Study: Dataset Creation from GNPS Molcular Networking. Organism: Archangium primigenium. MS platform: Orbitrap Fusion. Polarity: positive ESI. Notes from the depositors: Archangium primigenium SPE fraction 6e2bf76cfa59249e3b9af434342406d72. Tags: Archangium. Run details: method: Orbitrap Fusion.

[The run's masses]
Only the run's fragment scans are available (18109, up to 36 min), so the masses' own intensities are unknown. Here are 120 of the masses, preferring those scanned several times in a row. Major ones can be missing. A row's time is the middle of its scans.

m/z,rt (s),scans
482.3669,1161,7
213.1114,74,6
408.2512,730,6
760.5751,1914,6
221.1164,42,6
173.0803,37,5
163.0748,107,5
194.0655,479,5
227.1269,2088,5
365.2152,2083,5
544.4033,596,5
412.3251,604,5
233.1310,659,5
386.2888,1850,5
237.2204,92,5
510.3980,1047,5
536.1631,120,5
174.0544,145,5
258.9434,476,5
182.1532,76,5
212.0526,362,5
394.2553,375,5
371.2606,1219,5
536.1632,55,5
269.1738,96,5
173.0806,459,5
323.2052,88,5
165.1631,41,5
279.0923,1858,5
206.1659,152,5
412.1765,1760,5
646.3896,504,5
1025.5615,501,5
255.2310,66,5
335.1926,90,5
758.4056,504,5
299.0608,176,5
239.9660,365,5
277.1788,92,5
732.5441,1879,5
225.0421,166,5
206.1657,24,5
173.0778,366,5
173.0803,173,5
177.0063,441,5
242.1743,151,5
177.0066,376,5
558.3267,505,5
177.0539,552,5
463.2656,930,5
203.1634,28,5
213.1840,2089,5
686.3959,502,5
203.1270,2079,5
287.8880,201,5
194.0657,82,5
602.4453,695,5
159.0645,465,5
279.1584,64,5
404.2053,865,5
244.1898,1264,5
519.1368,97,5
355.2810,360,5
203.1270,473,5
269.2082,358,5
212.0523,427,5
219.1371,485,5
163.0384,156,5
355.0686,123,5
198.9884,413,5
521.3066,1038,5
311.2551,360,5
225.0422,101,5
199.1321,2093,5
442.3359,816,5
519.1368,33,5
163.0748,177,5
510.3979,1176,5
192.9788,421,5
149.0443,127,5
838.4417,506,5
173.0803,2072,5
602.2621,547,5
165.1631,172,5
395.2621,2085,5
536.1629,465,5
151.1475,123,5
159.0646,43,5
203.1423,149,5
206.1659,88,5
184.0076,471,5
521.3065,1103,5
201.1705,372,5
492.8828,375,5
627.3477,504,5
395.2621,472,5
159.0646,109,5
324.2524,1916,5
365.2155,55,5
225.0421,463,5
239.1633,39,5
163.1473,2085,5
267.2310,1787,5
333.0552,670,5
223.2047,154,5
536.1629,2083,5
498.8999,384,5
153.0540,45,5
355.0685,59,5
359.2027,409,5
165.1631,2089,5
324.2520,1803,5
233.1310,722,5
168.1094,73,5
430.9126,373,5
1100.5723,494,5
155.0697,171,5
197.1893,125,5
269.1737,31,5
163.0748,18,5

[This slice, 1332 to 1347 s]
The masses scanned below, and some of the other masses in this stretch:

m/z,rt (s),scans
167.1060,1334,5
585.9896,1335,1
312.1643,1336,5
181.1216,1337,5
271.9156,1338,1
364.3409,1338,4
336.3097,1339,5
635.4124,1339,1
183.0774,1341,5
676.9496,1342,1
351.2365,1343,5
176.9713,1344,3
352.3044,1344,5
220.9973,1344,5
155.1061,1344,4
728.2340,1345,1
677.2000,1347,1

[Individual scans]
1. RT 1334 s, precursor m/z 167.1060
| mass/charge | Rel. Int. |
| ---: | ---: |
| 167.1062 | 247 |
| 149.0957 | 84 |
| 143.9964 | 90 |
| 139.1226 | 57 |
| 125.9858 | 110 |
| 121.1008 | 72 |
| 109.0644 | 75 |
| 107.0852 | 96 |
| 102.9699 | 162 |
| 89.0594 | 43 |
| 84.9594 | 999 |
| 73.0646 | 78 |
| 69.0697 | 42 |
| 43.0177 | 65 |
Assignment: Ion C10H15O2+, likely [M+H]+ of C10H14O2; structure open. Some main peaks are unassigned, so the spectrum may be mixed.

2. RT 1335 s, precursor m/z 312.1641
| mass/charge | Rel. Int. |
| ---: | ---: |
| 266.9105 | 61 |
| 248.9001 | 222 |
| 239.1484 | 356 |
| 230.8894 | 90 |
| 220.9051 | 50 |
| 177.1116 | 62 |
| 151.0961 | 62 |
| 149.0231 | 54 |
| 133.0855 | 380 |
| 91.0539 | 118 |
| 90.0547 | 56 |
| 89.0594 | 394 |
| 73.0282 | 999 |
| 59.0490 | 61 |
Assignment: Ion C12H26NO8+, likely [M+NH4]+ of C12H22O8; structure open. Confidence 0.77.
Chance of each structure for C12H22O8 [M+NH4]+:
O=COCCOCCOCCOCCOCCOC=O (in silico) (0.14)
O=C(O)CCOCCOCCOCCOCCC(=O)O (0.07)
something else (0.79)
Annotated peaks:
m/z 59.0490 C3H7O+
m/z 73.0282 C3H5O2+
m/z 89.0594 C4H9O2+
m/z 91.0539 C7H7+
m/z 149.0231 C8H5O3+
m/z 151.0961 C6H15O4+ loss of C6H11NO4
m/z 177.1116 C8H17O4+ loss of C4H9NO4
m/z 239.1484 C10H23O6+ loss of C2H3NO2

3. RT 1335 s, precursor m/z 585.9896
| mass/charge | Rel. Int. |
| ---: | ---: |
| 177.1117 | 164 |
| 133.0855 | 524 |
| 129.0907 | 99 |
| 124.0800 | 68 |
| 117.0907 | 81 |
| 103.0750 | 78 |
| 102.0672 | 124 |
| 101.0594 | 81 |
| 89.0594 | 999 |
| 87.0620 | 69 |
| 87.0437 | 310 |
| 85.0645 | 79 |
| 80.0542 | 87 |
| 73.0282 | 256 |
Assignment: Small ions: 129.0907 C7H13O2+, 117.0907 C6H13O2+, 103.0750 C5H11O2+, 101.0594 C5H9O2+, 89.0594 C4H9O2+, 87.0437 C4H7O2+, 85.0645 C5H9O+, 73.0282 C3H5O2+. Possible markers: 89.0594 (polyethylene glycol unit).

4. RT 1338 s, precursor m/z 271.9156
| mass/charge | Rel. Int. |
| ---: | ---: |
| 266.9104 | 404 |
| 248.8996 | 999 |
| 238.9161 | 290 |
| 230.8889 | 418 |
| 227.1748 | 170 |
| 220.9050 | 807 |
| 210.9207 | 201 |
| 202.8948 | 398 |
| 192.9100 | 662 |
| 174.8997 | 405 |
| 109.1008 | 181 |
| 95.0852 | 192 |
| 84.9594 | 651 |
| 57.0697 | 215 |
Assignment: Small ions: 57.0697 C4H9+.

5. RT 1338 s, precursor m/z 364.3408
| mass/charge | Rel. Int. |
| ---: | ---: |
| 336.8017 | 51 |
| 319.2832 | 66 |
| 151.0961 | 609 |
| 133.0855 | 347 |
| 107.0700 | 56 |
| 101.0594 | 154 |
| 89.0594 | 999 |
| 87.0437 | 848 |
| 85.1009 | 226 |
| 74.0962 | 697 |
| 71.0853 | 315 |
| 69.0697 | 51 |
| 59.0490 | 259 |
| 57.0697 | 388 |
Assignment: Tentative composition C20H46NO4+. Confidence 0.83.
Annotated peaks:
m/z 57.0697 C4H9+
m/z 59.0490 C3H7O+
m/z 69.0697 C5H9+
m/z 71.0853 C5H11+
m/z 85.1009 C6H13+
m/z 87.0437 C4H7O2+
m/z 101.0594 C5H9O2+
m/z 107.0700 C4H11O3+
m/z 151.0961 C6H15O4+
m/z 319.2832 C18H39O4+ loss of C2H7N

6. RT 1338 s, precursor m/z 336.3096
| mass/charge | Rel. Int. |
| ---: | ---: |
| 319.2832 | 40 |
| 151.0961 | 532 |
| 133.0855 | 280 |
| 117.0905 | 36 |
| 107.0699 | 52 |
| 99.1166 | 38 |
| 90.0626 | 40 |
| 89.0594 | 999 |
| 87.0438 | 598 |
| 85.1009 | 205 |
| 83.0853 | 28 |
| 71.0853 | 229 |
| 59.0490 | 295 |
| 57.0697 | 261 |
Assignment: Tentatively Triethylene Glycol Monododecyl Ether, CCCCCCCCCCCCOCCOCCOCCO or a related isomer (C18H38O4, [M+NH4]+). Confidence 0.50. Class: Organooxygen compounds.
Annotated peaks:
m/z 57.0697 C4H9+
m/z 59.0490 C3H7O+
m/z 71.0853 C5H11+
m/z 85.1009 C6H13+
m/z 87.0438 C4H7O2+
m/z 107.0699 C4H11O3+
m/z 151.0961 C6H15O4+ loss of C12H27N

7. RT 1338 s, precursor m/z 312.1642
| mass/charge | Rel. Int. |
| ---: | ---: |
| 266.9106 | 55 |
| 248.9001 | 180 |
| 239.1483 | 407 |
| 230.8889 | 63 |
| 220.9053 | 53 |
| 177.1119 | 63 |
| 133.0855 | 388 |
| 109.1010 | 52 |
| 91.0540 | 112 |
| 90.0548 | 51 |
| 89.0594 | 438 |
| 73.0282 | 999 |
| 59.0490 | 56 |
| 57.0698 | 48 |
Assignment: Ion C12H26NO8+, likely [M+NH4]+ of C12H22O8; structure open. Confidence 0.77.
Chance of each structure for C12H22O8 [M+NH4]+:
O=COCCOCCOCCOCCOCCOC=O (in silico) (0.14)
O=C(O)CCOCCOCCOCCOCCC(=O)O (0.07)
something else (0.79)
Annotated peaks:
m/z 57.0698 C4H9+
m/z 59.0490 C3H7O+
m/z 73.0282 C3H5O2+
m/z 89.0594 C4H9O2+
m/z 91.0540 C7H7+
m/z 109.1010 C8H13+
m/z 177.1119 C8H17O4+ loss of C4H9NO4
m/z 239.1483 C10H23O6+ loss of C2H3NO2

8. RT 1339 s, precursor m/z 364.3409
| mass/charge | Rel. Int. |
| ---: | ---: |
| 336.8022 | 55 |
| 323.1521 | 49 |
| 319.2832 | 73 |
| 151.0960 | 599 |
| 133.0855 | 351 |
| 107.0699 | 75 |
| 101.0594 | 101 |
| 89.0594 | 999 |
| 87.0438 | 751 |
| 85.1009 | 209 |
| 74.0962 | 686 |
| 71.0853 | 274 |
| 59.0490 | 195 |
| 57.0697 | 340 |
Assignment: Tentative composition C20H46NO4+. Confidence 0.83.
Annotated peaks:
m/z 57.0697 C4H9+
m/z 59.0490 C3H7O+
m/z 71.0853 C5H11+
m/z 85.1009 C6H13+
m/z 87.0438 C4H7O2+
m/z 101.0594 C5H9O2+
m/z 107.0699 C4H11O3+
m/z 151.0960 C6H15O4+
m/z 319.2832 C18H39O4+ loss of C2H7N

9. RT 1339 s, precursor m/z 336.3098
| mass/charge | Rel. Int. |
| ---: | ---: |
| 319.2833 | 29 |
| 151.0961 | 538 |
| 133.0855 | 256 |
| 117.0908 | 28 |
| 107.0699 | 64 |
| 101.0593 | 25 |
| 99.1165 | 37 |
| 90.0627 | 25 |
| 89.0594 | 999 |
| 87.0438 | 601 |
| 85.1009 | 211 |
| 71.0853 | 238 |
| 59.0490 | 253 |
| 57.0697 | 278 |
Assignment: Tentatively Triethylene Glycol Monododecyl Ether, CCCCCCCCCCCCOCCOCCOCCO or a related isomer (C18H38O4, [M+NH4]+). Confidence 0.50. Class: Organooxygen compounds.
Annotated peaks:
m/z 57.0697 C4H9+
m/z 59.0490 C3H7O+
m/z 71.0853 C5H11+
m/z 85.1009 C6H13+
m/z 87.0438 C4H7O2+
m/z 107.0699 C4H11O3+
m/z 151.0961 C6H15O4+ loss of C12H27N

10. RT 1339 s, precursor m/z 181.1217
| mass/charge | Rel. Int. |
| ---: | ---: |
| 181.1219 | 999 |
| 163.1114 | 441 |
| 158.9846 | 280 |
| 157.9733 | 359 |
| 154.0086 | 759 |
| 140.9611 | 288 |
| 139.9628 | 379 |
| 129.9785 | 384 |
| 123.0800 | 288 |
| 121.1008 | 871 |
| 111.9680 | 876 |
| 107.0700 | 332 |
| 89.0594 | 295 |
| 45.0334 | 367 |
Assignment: Ion C11H17O2+, likely [M+H]+ of C11H16O2; structure open.

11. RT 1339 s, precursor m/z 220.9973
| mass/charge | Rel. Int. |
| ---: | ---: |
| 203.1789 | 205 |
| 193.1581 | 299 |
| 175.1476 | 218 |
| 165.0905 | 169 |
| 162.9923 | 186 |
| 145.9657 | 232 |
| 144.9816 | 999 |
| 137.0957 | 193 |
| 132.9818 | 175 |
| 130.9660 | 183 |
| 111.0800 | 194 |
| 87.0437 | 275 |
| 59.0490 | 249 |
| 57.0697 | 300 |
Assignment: Losses from the precursor: C2H5NO2 to 145.9657.

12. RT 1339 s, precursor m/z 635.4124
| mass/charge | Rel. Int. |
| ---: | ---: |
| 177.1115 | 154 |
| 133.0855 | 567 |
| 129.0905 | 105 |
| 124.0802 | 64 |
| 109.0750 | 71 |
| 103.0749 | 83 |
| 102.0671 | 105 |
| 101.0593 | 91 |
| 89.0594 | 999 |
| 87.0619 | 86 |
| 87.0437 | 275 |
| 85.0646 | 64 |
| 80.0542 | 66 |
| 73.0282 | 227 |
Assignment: Tentative formulas, best first: C36H59O9+ 0.53. Top candidate: [M+H]+ of C36H58O9. Under C36H59O9+: fragment formulas: 129.0905 C7H13O2+, 103.0749 C5H11O2+, 101.0593 C5H9O2+, 87.0437 C4H7O2+, 85.0646 C5H9O+, 73.0282 C3H5O2+.

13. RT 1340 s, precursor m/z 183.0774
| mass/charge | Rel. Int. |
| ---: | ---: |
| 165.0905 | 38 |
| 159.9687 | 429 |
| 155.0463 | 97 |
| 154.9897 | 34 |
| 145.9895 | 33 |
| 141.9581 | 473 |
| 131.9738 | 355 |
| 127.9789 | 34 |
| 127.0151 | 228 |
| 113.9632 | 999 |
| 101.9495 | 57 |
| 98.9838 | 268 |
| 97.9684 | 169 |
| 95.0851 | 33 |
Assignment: Tentative composition C6H16O4P+. Some main peaks are unassigned, so the spectrum may be mixed.

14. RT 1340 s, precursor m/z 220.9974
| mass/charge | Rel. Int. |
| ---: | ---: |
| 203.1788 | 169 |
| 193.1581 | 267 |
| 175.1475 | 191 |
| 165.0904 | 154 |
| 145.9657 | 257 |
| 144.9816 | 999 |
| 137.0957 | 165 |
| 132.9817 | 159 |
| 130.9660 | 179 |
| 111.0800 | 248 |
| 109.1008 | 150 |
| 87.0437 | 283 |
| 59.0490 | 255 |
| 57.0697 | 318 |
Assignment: Losses from the precursor: C2H5NO2 to 145.9657.

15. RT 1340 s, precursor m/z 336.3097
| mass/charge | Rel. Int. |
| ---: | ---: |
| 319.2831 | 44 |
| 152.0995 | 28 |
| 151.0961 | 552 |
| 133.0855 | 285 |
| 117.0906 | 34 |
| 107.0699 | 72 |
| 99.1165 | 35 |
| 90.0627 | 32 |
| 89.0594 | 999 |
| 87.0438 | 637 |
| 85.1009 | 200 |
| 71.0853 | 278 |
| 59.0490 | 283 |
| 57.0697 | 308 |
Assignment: Tentatively Triethylene Glycol Monododecyl Ether, CCCCCCCCCCCCOCCOCCOCCO or a related isomer (C18H38O4, [M+NH4]+). Confidence 0.50. Class: Organooxygen compounds.
Annotated peaks:
m/z 57.0697 C4H9+
m/z 59.0490 C3H7O+
m/z 71.0853 C5H11+
m/z 85.1009 C6H13+
m/z 87.0438 C4H7O2+
m/z 107.0699 C4H11O3+
m/z 151.0961 C6H15O4+ loss of C12H27N
m/z 319.2831 C18H39O4+ loss of NH3

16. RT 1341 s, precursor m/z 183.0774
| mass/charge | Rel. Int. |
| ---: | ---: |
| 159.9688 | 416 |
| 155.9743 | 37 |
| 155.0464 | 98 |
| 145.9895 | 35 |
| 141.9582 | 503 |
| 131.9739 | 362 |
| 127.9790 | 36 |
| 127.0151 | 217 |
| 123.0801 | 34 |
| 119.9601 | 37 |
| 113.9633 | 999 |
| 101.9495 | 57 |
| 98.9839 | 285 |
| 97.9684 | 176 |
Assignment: Tentative composition C6H16O4P+. Some main peaks are unassigned, so the spectrum may be mixed.

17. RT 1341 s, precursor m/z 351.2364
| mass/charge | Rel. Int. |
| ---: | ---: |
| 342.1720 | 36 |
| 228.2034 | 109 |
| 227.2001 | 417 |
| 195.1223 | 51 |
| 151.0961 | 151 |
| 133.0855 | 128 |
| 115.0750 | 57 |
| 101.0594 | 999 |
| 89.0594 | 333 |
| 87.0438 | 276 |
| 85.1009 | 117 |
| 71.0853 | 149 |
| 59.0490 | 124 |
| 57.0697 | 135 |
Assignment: Ion C17H35O7+, likely [M+H]+ of C17H34O7; structure open. Confidence 0.89.
Annotated peaks:
m/z 57.0697 C4H9+
m/z 59.0490 C3H7O+
m/z 71.0853 C5H11+
m/z 85.1009 C6H13+
m/z 87.0438 C4H7O2+
m/z 89.0594 C4H9O2+
m/z 101.0594 C5H9O2+
m/z 115.0750 C6H11O2+
m/z 151.0961 C6H15O4+
m/z 195.1223 C8H19O5+ loss of C9H16O2
m/z 227.2001 C14H27O2+ loss of C3H8O5

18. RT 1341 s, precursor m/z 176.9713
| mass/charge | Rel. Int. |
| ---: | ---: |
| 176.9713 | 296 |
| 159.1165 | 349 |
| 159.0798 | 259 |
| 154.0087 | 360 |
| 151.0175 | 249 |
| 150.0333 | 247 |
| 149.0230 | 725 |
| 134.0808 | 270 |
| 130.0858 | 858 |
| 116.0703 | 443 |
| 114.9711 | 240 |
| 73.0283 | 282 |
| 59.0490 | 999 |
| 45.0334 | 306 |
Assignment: Not annotated.

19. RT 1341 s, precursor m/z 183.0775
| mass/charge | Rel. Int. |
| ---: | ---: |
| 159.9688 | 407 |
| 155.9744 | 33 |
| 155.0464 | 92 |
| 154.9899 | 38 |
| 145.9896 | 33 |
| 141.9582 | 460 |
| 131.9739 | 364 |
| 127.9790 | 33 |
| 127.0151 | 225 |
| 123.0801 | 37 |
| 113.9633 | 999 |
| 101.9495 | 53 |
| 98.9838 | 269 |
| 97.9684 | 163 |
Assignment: Tentative composition C6H16O4P+. Some main peaks are unassigned, so the spectrum may be mixed.

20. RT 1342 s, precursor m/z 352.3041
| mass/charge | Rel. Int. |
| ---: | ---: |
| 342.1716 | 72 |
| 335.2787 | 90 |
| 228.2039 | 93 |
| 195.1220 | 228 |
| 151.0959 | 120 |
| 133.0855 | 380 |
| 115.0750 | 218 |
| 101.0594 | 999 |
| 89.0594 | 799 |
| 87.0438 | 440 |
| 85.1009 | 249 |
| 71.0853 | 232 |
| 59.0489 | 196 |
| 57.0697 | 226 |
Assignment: Tentatively 2-[2-[2-(2-decoxyethoxy)ethoxy]ethoxy]ethanol, CCCCCCCCCCOCCOCCOCCOCCO or a related isomer (C18H38O5, [M+NH4]+). Confidence 0.51. Class: Organooxygen compounds.
Annotated peaks:
m/z 57.0697 C4H9+
m/z 59.0489 C3H7O+
m/z 71.0853 C5H11+
m/z 85.1009 C6H13+
m/z 87.0438 C4H7O2+
m/z 101.0594 C5H9O2+
m/z 115.0750 C6H11O2+
m/z 151.0959 C6H15O4+
m/z 195.1220 C8H19O5+ loss of C10H23N
m/z 335.2787 C18H39O5+ loss of NH3

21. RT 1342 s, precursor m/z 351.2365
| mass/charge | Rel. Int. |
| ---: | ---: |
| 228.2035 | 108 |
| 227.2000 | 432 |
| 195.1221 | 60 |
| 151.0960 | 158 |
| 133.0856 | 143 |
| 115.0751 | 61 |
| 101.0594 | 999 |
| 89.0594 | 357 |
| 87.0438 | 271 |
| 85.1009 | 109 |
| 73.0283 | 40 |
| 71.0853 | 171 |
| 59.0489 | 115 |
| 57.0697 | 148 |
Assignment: Ion C17H35O7+, likely [M+H]+ of C17H34O7; structure open. Confidence 0.89.
Annotated peaks:
m/z 57.0697 C4H9+
m/z 59.0489 C3H7O+
m/z 71.0853 C5H11+
m/z 73.0283 C3H5O2+
m/z 85.1009 C6H13+
m/z 87.0438 C4H7O2+
m/z 89.0594 C4H9O2+
m/z 101.0594 C5H9O2+
m/z 115.0751 C6H11O2+
m/z 151.0960 C6H15O4+
m/z 195.1221 C8H19O5+ loss of C9H16O2
m/z 227.2000 C14H27O2+ loss of C3H8O5

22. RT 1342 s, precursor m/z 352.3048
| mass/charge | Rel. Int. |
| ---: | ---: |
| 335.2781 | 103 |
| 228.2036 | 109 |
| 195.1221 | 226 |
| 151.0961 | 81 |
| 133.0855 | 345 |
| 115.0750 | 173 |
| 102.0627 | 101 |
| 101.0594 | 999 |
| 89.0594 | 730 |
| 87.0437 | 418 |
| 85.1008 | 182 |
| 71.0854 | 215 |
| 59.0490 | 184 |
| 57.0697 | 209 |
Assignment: Tentatively 2-[2-[2-(2-decoxyethoxy)ethoxy]ethoxy]ethanol, CCCCCCCCCCOCCOCCOCCOCCO or a related isomer (C18H38O5, [M+NH4]+). Confidence 0.51. Class: Organooxygen compounds.
Annotated peaks:
m/z 57.0697 C4H9+
m/z 59.0490 C3H7O+
m/z 71.0854 C5H11+
m/z 85.1008 C6H13+
m/z 87.0437 C4H7O2+
m/z 101.0594 C5H9O2+
m/z 115.0750 C6H11O2+
m/z 151.0961 C6H15O4+
m/z 195.1221 C8H19O5+ loss of C10H23N
m/z 335.2781 C18H39O5+ loss of NH3

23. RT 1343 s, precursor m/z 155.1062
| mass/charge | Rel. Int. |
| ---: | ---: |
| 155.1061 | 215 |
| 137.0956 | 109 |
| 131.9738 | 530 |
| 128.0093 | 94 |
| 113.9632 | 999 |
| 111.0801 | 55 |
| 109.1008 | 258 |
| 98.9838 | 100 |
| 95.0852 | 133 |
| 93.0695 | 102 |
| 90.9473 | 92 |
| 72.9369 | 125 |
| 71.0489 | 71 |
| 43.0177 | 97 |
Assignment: Ion C9H15O2+, likely [M+H]+ of C9H14O2; structure open. Some main peaks are unassigned, so the spectrum may be mixed.

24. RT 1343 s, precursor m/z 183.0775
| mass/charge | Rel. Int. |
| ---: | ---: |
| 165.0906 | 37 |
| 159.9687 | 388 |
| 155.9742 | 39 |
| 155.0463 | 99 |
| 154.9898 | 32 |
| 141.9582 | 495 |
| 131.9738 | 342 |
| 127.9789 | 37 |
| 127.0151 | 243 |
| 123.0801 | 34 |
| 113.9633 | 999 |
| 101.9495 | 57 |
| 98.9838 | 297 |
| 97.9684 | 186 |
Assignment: Tentative composition C6H16O4P+. Some main peaks are unassigned, so the spectrum may be mixed.

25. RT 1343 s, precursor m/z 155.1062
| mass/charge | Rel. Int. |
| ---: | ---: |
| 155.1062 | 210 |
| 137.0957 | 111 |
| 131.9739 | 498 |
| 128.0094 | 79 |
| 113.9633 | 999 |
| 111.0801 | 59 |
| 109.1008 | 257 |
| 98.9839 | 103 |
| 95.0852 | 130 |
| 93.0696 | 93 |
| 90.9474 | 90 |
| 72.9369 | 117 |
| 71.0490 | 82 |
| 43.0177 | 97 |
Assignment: Ion C9H15O2+, likely [M+H]+ of C9H14O2; structure open. Some main peaks are unassigned, so the spectrum may be mixed.

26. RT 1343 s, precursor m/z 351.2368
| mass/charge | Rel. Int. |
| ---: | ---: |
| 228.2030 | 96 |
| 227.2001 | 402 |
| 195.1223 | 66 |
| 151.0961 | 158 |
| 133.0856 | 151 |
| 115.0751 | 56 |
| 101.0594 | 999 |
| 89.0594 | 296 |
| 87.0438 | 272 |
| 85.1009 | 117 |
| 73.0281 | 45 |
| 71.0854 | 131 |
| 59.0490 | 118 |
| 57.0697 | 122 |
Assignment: Ion C17H35O7+, likely [M+H]+ of C17H34O7; structure open. Confidence 0.89.
Annotated peaks:
m/z 57.0697 C4H9+
m/z 59.0490 C3H7O+
m/z 71.0854 C5H11+
m/z 73.0281 C3H5O2+
m/z 85.1009 C6H13+
m/z 87.0438 C4H7O2+
m/z 89.0594 C4H9O2+
m/z 101.0594 C5H9O2+
m/z 115.0751 C6H11O2+
m/z 151.0961 C6H15O4+
m/z 195.1223 C8H19O5+ loss of C9H16O2
m/z 227.2001 C14H27O2+ loss of C3H8O5

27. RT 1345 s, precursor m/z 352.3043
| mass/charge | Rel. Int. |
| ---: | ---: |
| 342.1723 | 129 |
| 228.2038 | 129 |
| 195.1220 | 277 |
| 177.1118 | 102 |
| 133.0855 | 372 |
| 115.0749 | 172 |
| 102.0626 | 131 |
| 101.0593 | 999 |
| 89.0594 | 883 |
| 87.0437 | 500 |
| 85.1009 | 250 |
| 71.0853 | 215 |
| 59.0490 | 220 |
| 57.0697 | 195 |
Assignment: Tentatively 2-[2-[2-(2-decoxyethoxy)ethoxy]ethoxy]ethanol, CCCCCCCCCCOCCOCCOCCOCCO or a related isomer (C18H38O5, [M+NH4]+). Confidence 0.51.
Annotated peaks:
m/z 57.0697 C4H9+
m/z 59.0490 C3H7O+
m/z 71.0853 C5H11+
m/z 85.1009 C6H13+
m/z 87.0437 C4H7O2+
m/z 101.0593 C5H9O2+
m/z 115.0749 C6H11O2+
m/z 195.1220 C8H19O5+ loss of C10H23N

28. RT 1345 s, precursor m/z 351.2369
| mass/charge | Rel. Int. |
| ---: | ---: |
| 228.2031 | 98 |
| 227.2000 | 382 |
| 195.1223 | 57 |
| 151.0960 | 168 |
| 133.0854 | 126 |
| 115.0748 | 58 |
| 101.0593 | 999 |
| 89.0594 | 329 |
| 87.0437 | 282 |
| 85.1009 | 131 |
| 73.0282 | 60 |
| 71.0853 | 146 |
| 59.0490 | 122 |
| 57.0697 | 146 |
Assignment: Ion C17H35O7+, likely [M+H]+ of C17H34O7; structure open. Confidence 0.89.
Annotated peaks:
m/z 57.0697 C4H9+
m/z 59.0490 C3H7O+
m/z 71.0853 C5H11+
m/z 73.0282 C3H5O2+
m/z 85.1009 C6H13+
m/z 87.0437 C4H7O2+
m/z 89.0594 C4H9O2+
m/z 101.0593 C5H9O2+
m/z 115.0748 C6H11O2+
m/z 151.0960 C6H15O4+
m/z 195.1223 C8H19O5+ loss of C9H16O2
m/z 227.2000 C14H27O2+ loss of C3H8O5

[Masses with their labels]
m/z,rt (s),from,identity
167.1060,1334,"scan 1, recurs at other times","probably C10H14O2 [M+H]+ (the spectrum may be mixed) (perhaps background, or a peak's tail)"
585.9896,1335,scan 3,unknown
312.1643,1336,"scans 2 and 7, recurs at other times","probably C12H22O8 [M+NH4]+ (perhaps background, or a peak's tail)"
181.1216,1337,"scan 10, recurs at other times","probably C11H16O2 [M+H]+ (perhaps background, or a peak's tail)"
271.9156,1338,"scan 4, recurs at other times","unknown (perhaps background, or a peak's tail)"
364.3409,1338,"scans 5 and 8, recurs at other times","tentatively C20H46NO4+ (perhaps background, or a peak's tail)"
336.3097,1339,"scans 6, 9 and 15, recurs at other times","tentatively Triethylene Glycol Monododecyl Ether or an isomer, C18H38O4 [M+NH4]+, usually a lab contaminant (perhaps background, or a peak's tail)"
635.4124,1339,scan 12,unknown
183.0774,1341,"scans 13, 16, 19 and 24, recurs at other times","tentatively C6H16O4P+ (the spectrum may be mixed) (perhaps background, or a peak's tail)"
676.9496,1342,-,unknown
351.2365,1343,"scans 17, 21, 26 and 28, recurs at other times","probably C17H34O7 [M+H]+ (perhaps background, or a peak's tail)"
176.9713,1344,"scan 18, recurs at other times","unknown (perhaps background, or a peak's tail)"
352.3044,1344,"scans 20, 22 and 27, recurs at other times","tentatively 2-[2-[2-(2-decoxyethoxy)ethoxy]ethoxy]ethanol or an isomer, C18H38O5 [M+NH4]+, usually a lab contaminant (perhaps background, or a peak's tail)"
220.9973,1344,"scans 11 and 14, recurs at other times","unknown (perhaps background, or a peak's tail)"
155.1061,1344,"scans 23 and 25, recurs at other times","probably C9H14O2 [M+H]+ (the spectrum may be mixed) (perhaps background, or a peak's tail)"
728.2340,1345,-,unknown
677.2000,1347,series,"likely a PEG-type polymer or detergent, in a series with steps of C2H4O"